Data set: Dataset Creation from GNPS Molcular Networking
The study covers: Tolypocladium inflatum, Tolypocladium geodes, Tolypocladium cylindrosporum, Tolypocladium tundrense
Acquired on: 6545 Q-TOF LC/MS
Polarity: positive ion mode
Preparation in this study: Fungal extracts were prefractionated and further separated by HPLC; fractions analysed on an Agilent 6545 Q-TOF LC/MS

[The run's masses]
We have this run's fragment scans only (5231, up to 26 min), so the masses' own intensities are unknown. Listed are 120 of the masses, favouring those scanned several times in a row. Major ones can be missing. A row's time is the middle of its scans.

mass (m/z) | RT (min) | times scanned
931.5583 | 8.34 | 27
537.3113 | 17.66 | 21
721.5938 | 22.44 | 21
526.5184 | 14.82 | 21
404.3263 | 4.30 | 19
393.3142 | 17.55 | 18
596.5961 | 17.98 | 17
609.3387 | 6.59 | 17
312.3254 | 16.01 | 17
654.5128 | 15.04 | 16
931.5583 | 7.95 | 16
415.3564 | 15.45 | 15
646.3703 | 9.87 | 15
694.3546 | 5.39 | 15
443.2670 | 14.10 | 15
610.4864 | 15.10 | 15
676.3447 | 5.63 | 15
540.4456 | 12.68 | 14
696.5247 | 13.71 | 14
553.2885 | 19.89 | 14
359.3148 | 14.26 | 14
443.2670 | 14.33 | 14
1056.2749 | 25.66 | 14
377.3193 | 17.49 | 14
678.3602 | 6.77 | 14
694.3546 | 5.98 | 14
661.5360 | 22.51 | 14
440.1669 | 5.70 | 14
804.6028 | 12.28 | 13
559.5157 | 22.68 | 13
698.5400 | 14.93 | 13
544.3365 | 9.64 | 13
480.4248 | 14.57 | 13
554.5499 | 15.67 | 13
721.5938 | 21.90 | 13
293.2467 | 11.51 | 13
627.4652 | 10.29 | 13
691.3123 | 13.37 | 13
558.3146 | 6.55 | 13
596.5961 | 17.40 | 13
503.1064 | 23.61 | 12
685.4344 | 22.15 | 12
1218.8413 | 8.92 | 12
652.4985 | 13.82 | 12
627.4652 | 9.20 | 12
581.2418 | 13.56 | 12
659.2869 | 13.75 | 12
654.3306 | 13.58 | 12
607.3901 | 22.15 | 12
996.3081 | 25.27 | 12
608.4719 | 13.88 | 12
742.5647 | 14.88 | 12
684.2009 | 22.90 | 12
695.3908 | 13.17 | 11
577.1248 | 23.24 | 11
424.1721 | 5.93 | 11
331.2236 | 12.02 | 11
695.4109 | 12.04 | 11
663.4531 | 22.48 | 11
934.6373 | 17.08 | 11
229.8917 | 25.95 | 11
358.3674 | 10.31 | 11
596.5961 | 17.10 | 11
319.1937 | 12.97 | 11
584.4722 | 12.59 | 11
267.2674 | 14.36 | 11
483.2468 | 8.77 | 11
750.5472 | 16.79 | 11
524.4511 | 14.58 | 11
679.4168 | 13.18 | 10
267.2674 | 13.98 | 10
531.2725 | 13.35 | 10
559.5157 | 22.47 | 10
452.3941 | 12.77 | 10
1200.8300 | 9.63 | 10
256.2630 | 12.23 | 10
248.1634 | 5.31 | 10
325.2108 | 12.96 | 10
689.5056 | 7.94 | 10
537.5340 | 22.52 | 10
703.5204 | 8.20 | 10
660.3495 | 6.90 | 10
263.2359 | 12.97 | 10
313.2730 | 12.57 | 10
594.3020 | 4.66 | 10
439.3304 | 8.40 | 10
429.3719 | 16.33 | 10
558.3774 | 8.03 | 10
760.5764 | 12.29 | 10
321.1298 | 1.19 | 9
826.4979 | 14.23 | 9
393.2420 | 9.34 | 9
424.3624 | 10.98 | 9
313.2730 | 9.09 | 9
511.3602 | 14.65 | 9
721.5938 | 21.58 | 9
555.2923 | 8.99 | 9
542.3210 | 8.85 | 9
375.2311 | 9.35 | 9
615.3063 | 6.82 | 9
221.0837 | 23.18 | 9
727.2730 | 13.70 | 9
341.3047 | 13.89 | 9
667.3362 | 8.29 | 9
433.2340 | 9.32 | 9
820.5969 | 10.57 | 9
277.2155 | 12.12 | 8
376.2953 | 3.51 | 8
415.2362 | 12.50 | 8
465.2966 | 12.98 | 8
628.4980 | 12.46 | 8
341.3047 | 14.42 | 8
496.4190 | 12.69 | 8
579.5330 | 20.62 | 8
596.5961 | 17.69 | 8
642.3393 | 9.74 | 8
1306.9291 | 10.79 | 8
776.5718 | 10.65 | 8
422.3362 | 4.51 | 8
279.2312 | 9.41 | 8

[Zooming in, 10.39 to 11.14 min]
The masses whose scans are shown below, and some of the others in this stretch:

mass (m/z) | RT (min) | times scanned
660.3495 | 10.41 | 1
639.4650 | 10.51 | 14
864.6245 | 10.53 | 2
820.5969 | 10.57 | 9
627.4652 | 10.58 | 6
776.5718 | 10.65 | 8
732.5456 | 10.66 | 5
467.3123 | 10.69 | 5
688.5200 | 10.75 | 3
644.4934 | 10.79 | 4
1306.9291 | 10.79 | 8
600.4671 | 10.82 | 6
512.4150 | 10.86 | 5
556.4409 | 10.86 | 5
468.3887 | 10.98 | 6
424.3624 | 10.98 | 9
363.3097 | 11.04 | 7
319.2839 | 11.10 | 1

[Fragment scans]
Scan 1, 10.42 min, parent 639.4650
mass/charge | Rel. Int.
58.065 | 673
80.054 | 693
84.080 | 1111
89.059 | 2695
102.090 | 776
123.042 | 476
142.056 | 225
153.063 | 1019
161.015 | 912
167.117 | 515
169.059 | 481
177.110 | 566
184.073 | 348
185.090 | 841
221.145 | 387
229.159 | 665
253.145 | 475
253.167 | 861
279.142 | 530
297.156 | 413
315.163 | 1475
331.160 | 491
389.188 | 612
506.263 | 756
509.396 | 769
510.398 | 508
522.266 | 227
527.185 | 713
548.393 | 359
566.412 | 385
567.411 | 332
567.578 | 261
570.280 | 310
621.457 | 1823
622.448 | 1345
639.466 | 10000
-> Fragments with one fitting formula: 89.059 C4H9O2+, 84.080 C5H10N+, 58.065 C3H8N+. Possible markers: 89.059 (polyethylene glycol unit), 84.080 (lysine or pipecolate immonium). No formula scored well. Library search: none.

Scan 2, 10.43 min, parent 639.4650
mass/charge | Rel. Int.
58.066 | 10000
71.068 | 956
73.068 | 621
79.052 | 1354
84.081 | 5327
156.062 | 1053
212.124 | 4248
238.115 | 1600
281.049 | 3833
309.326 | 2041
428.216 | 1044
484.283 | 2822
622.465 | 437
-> Fragments with one fitting formula: 84.081 C5H10N+, 58.066 C3H8N+. Possible markers: 84.081 (lysine or pipecolate immonium). No formula scored well. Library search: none.

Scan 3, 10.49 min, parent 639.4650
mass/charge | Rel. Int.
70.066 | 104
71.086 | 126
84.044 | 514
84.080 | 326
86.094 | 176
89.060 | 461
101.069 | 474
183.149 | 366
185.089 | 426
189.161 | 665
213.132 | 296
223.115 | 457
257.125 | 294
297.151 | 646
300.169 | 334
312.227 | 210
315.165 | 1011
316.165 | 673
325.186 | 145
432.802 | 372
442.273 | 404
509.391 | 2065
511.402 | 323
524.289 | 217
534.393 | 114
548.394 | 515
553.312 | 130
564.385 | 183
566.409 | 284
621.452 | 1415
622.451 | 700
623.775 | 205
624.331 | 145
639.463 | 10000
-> Neutral losses: H2O to 621.452. Fragments with one fitting formula: 89.060 C4H9O2+, 84.080 C5H10N+, 84.044 C4H6NO+, 71.086 C5H11+. Possible markers: 89.060 (polyethylene glycol unit), 84.080 (lysine or pipecolate immonium), 84.044 (glutamate or glutamine fragment). No formula scored well. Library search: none.

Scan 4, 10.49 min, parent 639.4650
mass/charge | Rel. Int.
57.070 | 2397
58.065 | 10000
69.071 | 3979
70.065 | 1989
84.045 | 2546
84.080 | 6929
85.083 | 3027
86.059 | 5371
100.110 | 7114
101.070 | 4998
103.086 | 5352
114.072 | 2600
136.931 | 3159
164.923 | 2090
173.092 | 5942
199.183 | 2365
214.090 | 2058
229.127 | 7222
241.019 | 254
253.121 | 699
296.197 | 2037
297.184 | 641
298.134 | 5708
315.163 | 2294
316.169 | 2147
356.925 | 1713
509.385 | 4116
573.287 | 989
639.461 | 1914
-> Fragments with one fitting formula: 103.086 C4H11N2O+, 101.070 C4H9N2O+, 84.080 C5H10N+, 84.045 C4H6NO+, 70.065 C4H8N+, 69.071 C5H9+, 58.065 C3H8N+, 57.070 C4H9+. Possible markers: 84.080 (lysine or pipecolate immonium), 84.045 (glutamate or glutamine fragment), 70.065 (proline immonium). No formula scored well. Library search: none.

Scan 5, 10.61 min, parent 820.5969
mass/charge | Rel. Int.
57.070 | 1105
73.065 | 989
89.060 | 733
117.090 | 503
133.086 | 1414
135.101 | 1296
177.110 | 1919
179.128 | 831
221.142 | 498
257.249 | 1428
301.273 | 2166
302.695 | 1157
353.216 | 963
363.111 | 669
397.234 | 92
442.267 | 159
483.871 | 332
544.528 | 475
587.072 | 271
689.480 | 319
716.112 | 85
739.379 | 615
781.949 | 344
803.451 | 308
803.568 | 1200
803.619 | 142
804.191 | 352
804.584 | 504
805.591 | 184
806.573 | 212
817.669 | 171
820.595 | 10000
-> Tentative composition C40H86NO15+.
Fragment ions: 820.595 = precursor; 803.568 = C40H83O15+ loss of NH3; 689.480 = C37H69O11+; 544.528 = C33H70NO4+; 363.111 = C11H23O13+; 353.216 = C16H33O8+; 301.273 = C18H37O3+; 221.142 = C13H19NO2+•; 179.128 = C8H19O4+; 135.101 = C6H15O3+; 133.086 = C6H13O3+; 117.090 = C6H13O2+; 89.060 = C4H9O2+; 73.065 = C4H9O+; 57.070 = C4H9+

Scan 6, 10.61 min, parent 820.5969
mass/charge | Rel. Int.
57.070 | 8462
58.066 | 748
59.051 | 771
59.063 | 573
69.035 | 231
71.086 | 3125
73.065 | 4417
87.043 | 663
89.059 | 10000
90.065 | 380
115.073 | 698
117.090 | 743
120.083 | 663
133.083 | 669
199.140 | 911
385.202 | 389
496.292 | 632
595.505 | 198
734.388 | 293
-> Tentative composition C40H86NO15+.
Candidates for C40H82O15 [M+NH4]+, with the chance of each: CCCCCCCCCCCCOCCOCCOCCOCCOCCOCCOCCOCCOCCOCCOCCOCCOCCOCCO (36%); CCCCCCCCCCOCCOCCOCCOCCOCCOCCOCCOCCOCCOCCOCCOCCOCCOCCOCC (in silico) (3%); something else (61%)
Fragment ions: 117.090 = C6H13O2+; 89.059 = C4H9O2+; 87.043 = C4H7O2+; 73.065 = C4H9O+; 71.086 = C5H11+; 57.070 = C4H9+

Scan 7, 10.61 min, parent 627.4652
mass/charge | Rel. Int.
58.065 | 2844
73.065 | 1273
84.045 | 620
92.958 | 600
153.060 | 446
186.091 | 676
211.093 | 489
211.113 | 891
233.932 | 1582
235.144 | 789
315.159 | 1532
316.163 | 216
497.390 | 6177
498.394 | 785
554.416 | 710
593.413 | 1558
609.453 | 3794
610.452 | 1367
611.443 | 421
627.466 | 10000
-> Neutral losses: H2O to 609.453. Fragments with one fitting formula: 84.045 C4H6NO+, 73.065 C4H9O+, 58.065 C3H8N+. No formula scored well. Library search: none.

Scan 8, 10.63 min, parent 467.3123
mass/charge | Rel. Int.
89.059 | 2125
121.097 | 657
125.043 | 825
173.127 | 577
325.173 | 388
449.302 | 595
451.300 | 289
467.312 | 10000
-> [M+H]+ of C23H47O7P; a weak lead is CCCCCCCCCCCCCCCCCCOCC(COP(=O)(O)C(=O)O)OC or something close to it.

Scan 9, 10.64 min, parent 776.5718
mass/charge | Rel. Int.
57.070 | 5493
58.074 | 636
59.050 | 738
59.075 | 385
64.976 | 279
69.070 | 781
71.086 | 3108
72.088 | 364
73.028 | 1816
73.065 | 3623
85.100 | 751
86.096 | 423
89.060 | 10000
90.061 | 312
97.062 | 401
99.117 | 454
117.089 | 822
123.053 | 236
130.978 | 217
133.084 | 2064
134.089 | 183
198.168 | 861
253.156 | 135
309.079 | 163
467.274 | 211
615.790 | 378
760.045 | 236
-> Likely formula C38H78O14 ([M+NH4]+, ion C38H82NO14+). Likely class: Organooxygen compounds.
Candidates for C38H78O14 [M+NH4]+, with the chance of each: CCCCCCCCCCCCOCCOCCOCCOCCOCCOCCOCCOCCOCCOCCOCCOCCOCCO (47%); something else (53%)
Fragment ions: 99.117 = C7H15+; 89.060 = C4H9O2+; 85.100 = C6H13+; 73.065 = C4H9O+; 73.028 = C3H5O2+; 71.086 = C5H11+; 69.070 = C5H9+; 57.070 = C4H9+

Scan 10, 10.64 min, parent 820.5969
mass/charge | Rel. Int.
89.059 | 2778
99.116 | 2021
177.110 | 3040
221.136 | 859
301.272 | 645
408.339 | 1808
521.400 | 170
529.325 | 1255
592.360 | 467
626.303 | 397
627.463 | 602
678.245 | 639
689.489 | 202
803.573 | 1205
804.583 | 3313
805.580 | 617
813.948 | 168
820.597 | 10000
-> Tentative composition C40H86NO15+. A better scan would help confirm this.

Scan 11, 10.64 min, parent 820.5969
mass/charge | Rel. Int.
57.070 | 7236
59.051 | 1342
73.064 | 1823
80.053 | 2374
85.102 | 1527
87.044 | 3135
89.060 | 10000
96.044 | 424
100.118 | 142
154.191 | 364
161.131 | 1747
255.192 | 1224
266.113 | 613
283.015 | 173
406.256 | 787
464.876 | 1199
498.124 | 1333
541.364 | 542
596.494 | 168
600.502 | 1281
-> [M+NH4]+ of C40H82O15; a weak lead is CCCCCCOCCOCCOCCOCCOCCOCCOCCOCCOCCOCCOCCOCCOCCOCCOCCCCCC or something close to it.
Fragment ions: 89.060 = C4H9O2+; 87.044 = C4H7O2+; 73.064 = C4H9O+; 57.070 = C4H9+

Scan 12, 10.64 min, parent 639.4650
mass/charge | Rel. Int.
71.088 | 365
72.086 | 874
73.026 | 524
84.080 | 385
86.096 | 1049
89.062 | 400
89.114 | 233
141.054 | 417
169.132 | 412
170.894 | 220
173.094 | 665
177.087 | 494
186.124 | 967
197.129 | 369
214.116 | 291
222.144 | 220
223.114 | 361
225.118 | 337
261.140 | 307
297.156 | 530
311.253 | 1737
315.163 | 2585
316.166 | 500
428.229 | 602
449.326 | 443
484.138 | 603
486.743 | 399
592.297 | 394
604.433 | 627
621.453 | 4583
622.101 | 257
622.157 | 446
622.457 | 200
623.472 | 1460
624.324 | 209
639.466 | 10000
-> Neutral losses: H2O to 621.453. Fragments with one fitting formula: 86.096 C5H12N+, 84.080 C5H10N+. Possible markers: 86.096 (leucine or isoleucine immonium). No formula scored well. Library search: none.

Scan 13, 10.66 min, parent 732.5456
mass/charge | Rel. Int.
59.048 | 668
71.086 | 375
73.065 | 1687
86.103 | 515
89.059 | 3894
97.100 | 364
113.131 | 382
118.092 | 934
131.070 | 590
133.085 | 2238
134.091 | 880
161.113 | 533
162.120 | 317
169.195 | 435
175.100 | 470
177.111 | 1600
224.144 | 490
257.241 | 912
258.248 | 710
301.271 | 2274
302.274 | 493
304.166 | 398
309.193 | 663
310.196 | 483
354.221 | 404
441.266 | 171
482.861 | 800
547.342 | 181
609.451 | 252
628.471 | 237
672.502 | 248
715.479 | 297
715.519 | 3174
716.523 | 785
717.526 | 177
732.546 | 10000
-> Likely formula C36H74O13 ([M+NH4]+, ion C36H78NO13+). Likely class: Organooxygen compounds.
Candidates for C36H74O13 [M+NH4]+, with the chance of each: CCCCCCCCCCCCOCCOCCOCCOCCOCCOCCOCCOCCOCCOCCOCCOCCO (39%); something else (61%)
Fragment ions: 732.546 = precursor; 715.519 = C36H75O13+ loss of NH3; 309.193 = C17H27NO4+•; 304.166 = C18H24O4+•; 224.144 = C16H18N+; 175.100 = C11H13NO+•; 169.195 = C12H25+; 133.085 = C6H13O3+; 131.070 = C6H11O3+; 89.059 = C4H9O2+; 73.065 = C4H9O+; 71.086 = C5H11+

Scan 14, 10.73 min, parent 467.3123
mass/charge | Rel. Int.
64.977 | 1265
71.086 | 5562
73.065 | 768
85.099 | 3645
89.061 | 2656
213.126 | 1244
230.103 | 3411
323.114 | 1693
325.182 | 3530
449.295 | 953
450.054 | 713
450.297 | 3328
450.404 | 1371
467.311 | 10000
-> Tentative composition C23H48O7P+. A better scan would help confirm this.

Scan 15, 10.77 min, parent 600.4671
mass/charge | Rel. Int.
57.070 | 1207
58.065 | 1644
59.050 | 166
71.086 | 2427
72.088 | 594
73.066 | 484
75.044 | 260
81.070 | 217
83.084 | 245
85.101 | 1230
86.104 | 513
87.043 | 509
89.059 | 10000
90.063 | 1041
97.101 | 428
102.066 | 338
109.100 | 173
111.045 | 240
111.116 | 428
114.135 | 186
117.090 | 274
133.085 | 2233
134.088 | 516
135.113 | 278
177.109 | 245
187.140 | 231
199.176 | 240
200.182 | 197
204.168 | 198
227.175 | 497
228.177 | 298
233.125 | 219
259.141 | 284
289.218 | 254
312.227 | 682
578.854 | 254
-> The ion is C30H66NO10+. Likely class: Organooxygen compounds.
Fragment ions: 133.085 = C6H13O3+; 111.116 = C8H15+; 97.101 = C7H13+; 89.059 = C4H9O2+; 87.043 = C4H7O2+; 85.101 = C6H13+; 71.086 = C5H11+; 57.070 = C4H9+

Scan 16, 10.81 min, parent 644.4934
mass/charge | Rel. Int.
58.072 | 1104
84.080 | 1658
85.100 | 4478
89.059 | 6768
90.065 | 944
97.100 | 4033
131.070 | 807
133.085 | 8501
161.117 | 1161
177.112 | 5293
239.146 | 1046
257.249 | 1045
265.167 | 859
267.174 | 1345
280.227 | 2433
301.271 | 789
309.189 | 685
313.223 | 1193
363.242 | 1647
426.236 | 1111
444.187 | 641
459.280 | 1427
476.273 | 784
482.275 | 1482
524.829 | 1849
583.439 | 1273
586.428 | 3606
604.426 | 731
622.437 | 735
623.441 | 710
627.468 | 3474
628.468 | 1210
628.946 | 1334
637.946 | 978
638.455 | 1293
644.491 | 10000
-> The ion is C32H70NO11+. Likely class: Organooxygen compounds.
Fragment ions: 644.491 = precursor; 627.468 = C32H67O11+ loss of NH3; 583.439 = C30H63O10+ loss of C2H7NO; 459.280 = C20H43O11+; 309.189 = C14H29O7+; 280.227 = C17H30NO2+; 267.174 = C19H23O+; 265.167 = C15H23NO3+•; 177.112 = C8H17O4+; 161.117 = C8H17O3+; 133.085 = C6H13O3+; 131.070 = C6H11O3+; 89.059 = C4H9O2+

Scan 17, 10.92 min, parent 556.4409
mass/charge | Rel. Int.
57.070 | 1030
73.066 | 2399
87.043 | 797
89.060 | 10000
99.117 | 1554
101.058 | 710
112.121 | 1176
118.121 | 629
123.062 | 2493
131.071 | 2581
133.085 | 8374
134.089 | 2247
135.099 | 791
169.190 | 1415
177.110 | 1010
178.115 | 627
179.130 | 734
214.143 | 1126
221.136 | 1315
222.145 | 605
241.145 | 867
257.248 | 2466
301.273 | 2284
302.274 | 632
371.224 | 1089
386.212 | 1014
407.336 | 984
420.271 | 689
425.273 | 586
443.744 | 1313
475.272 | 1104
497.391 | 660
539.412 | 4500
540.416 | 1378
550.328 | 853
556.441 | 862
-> Likely formula C28H58O9 ([M+NH4]+, ion C28H62NO9+). Likely class: Organooxygen compounds.
Candidates for C28H58O9 [M+NH4]+, with the chance of each: Octaethylene glycol monododecyl ether, CCCCCCCCCCCCOCCOCCOCCOCCOCCOCCOCCOCCO (49%); CCCCCCOCCOCCOCCOCCOCCOCCOCCOCCOCCCCCC (3%); something else (48%)
Fragment ions: 556.441 = precursor; 539.412 = C28H59O9+ loss of NH3; 407.336 = C22H47O6+; 301.273 = C18H37O3+; 257.248 = C16H33O2+; 241.145 = C13H21O4+; 214.143 = C11H20NO3+; 133.085 = C6H13O3+; 99.117 = C7H15+; 89.060 = C4H9O2+; 87.043 = C4H7O2+; 57.070 = C4H9+

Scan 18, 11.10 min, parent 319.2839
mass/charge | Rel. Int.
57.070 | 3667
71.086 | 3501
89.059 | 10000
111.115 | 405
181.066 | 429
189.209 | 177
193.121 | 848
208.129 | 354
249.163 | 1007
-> [M+H]+ of C18H38O4; probably Triethylene Glycol Monododecyl Ether, CCCCCCCCCCCCOCCOCCOCCO or a near isomer. Likely class: Organooxygen compounds.
Fragment ions: 71.086 = C5H11+; 57.070 = C4H9+

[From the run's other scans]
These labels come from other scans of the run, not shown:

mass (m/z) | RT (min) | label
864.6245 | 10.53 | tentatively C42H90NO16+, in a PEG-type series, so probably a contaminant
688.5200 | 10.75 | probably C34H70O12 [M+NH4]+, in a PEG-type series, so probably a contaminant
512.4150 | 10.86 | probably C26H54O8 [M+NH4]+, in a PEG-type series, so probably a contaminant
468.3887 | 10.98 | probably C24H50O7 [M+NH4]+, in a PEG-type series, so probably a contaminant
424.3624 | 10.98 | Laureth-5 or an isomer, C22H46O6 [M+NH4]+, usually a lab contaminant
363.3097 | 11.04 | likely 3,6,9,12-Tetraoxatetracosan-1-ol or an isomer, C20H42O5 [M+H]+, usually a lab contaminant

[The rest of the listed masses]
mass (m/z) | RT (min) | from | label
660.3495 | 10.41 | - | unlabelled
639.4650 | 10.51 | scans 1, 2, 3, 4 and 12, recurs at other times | unlabelled (perhaps background, or a peak's tail)
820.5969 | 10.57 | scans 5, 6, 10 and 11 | tentatively CCCCCCOCCOCCOCCOCCOCCOCCOCCOCCOCCOCCOCCOCCOCCOCCOCCCCCC or an isomer, C40H82O15 [M+NH4]+, usually a lab contaminant
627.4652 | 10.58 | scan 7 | unlabelled
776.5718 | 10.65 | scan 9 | probably C38H78O14 [M+NH4]+, in a PEG-type series, so probably a contaminant
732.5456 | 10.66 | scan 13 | probably C36H74O13 [M+NH4]+, in a PEG-type series, so probably a contaminant
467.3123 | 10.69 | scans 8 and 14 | tentatively CCCCCCCCCCCCCCCCCCOCC(COP(=O)(O)C(=O)O)OC or an isomer, C23H47O7P [M+H]+
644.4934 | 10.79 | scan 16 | C32H70NO11+, in a PEG-type series, so probably a contaminant
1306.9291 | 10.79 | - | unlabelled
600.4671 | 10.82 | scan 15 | C30H66NO10+, in a PEG-type series, so probably a contaminant
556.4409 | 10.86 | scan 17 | probably C28H58O9 [M+NH4]+, in a PEG-type series, so probably a contaminant
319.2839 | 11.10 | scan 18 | likely Triethylene Glycol Monododecyl Ether or an isomer, C18H38O4 [M+H]+, usually a lab contaminant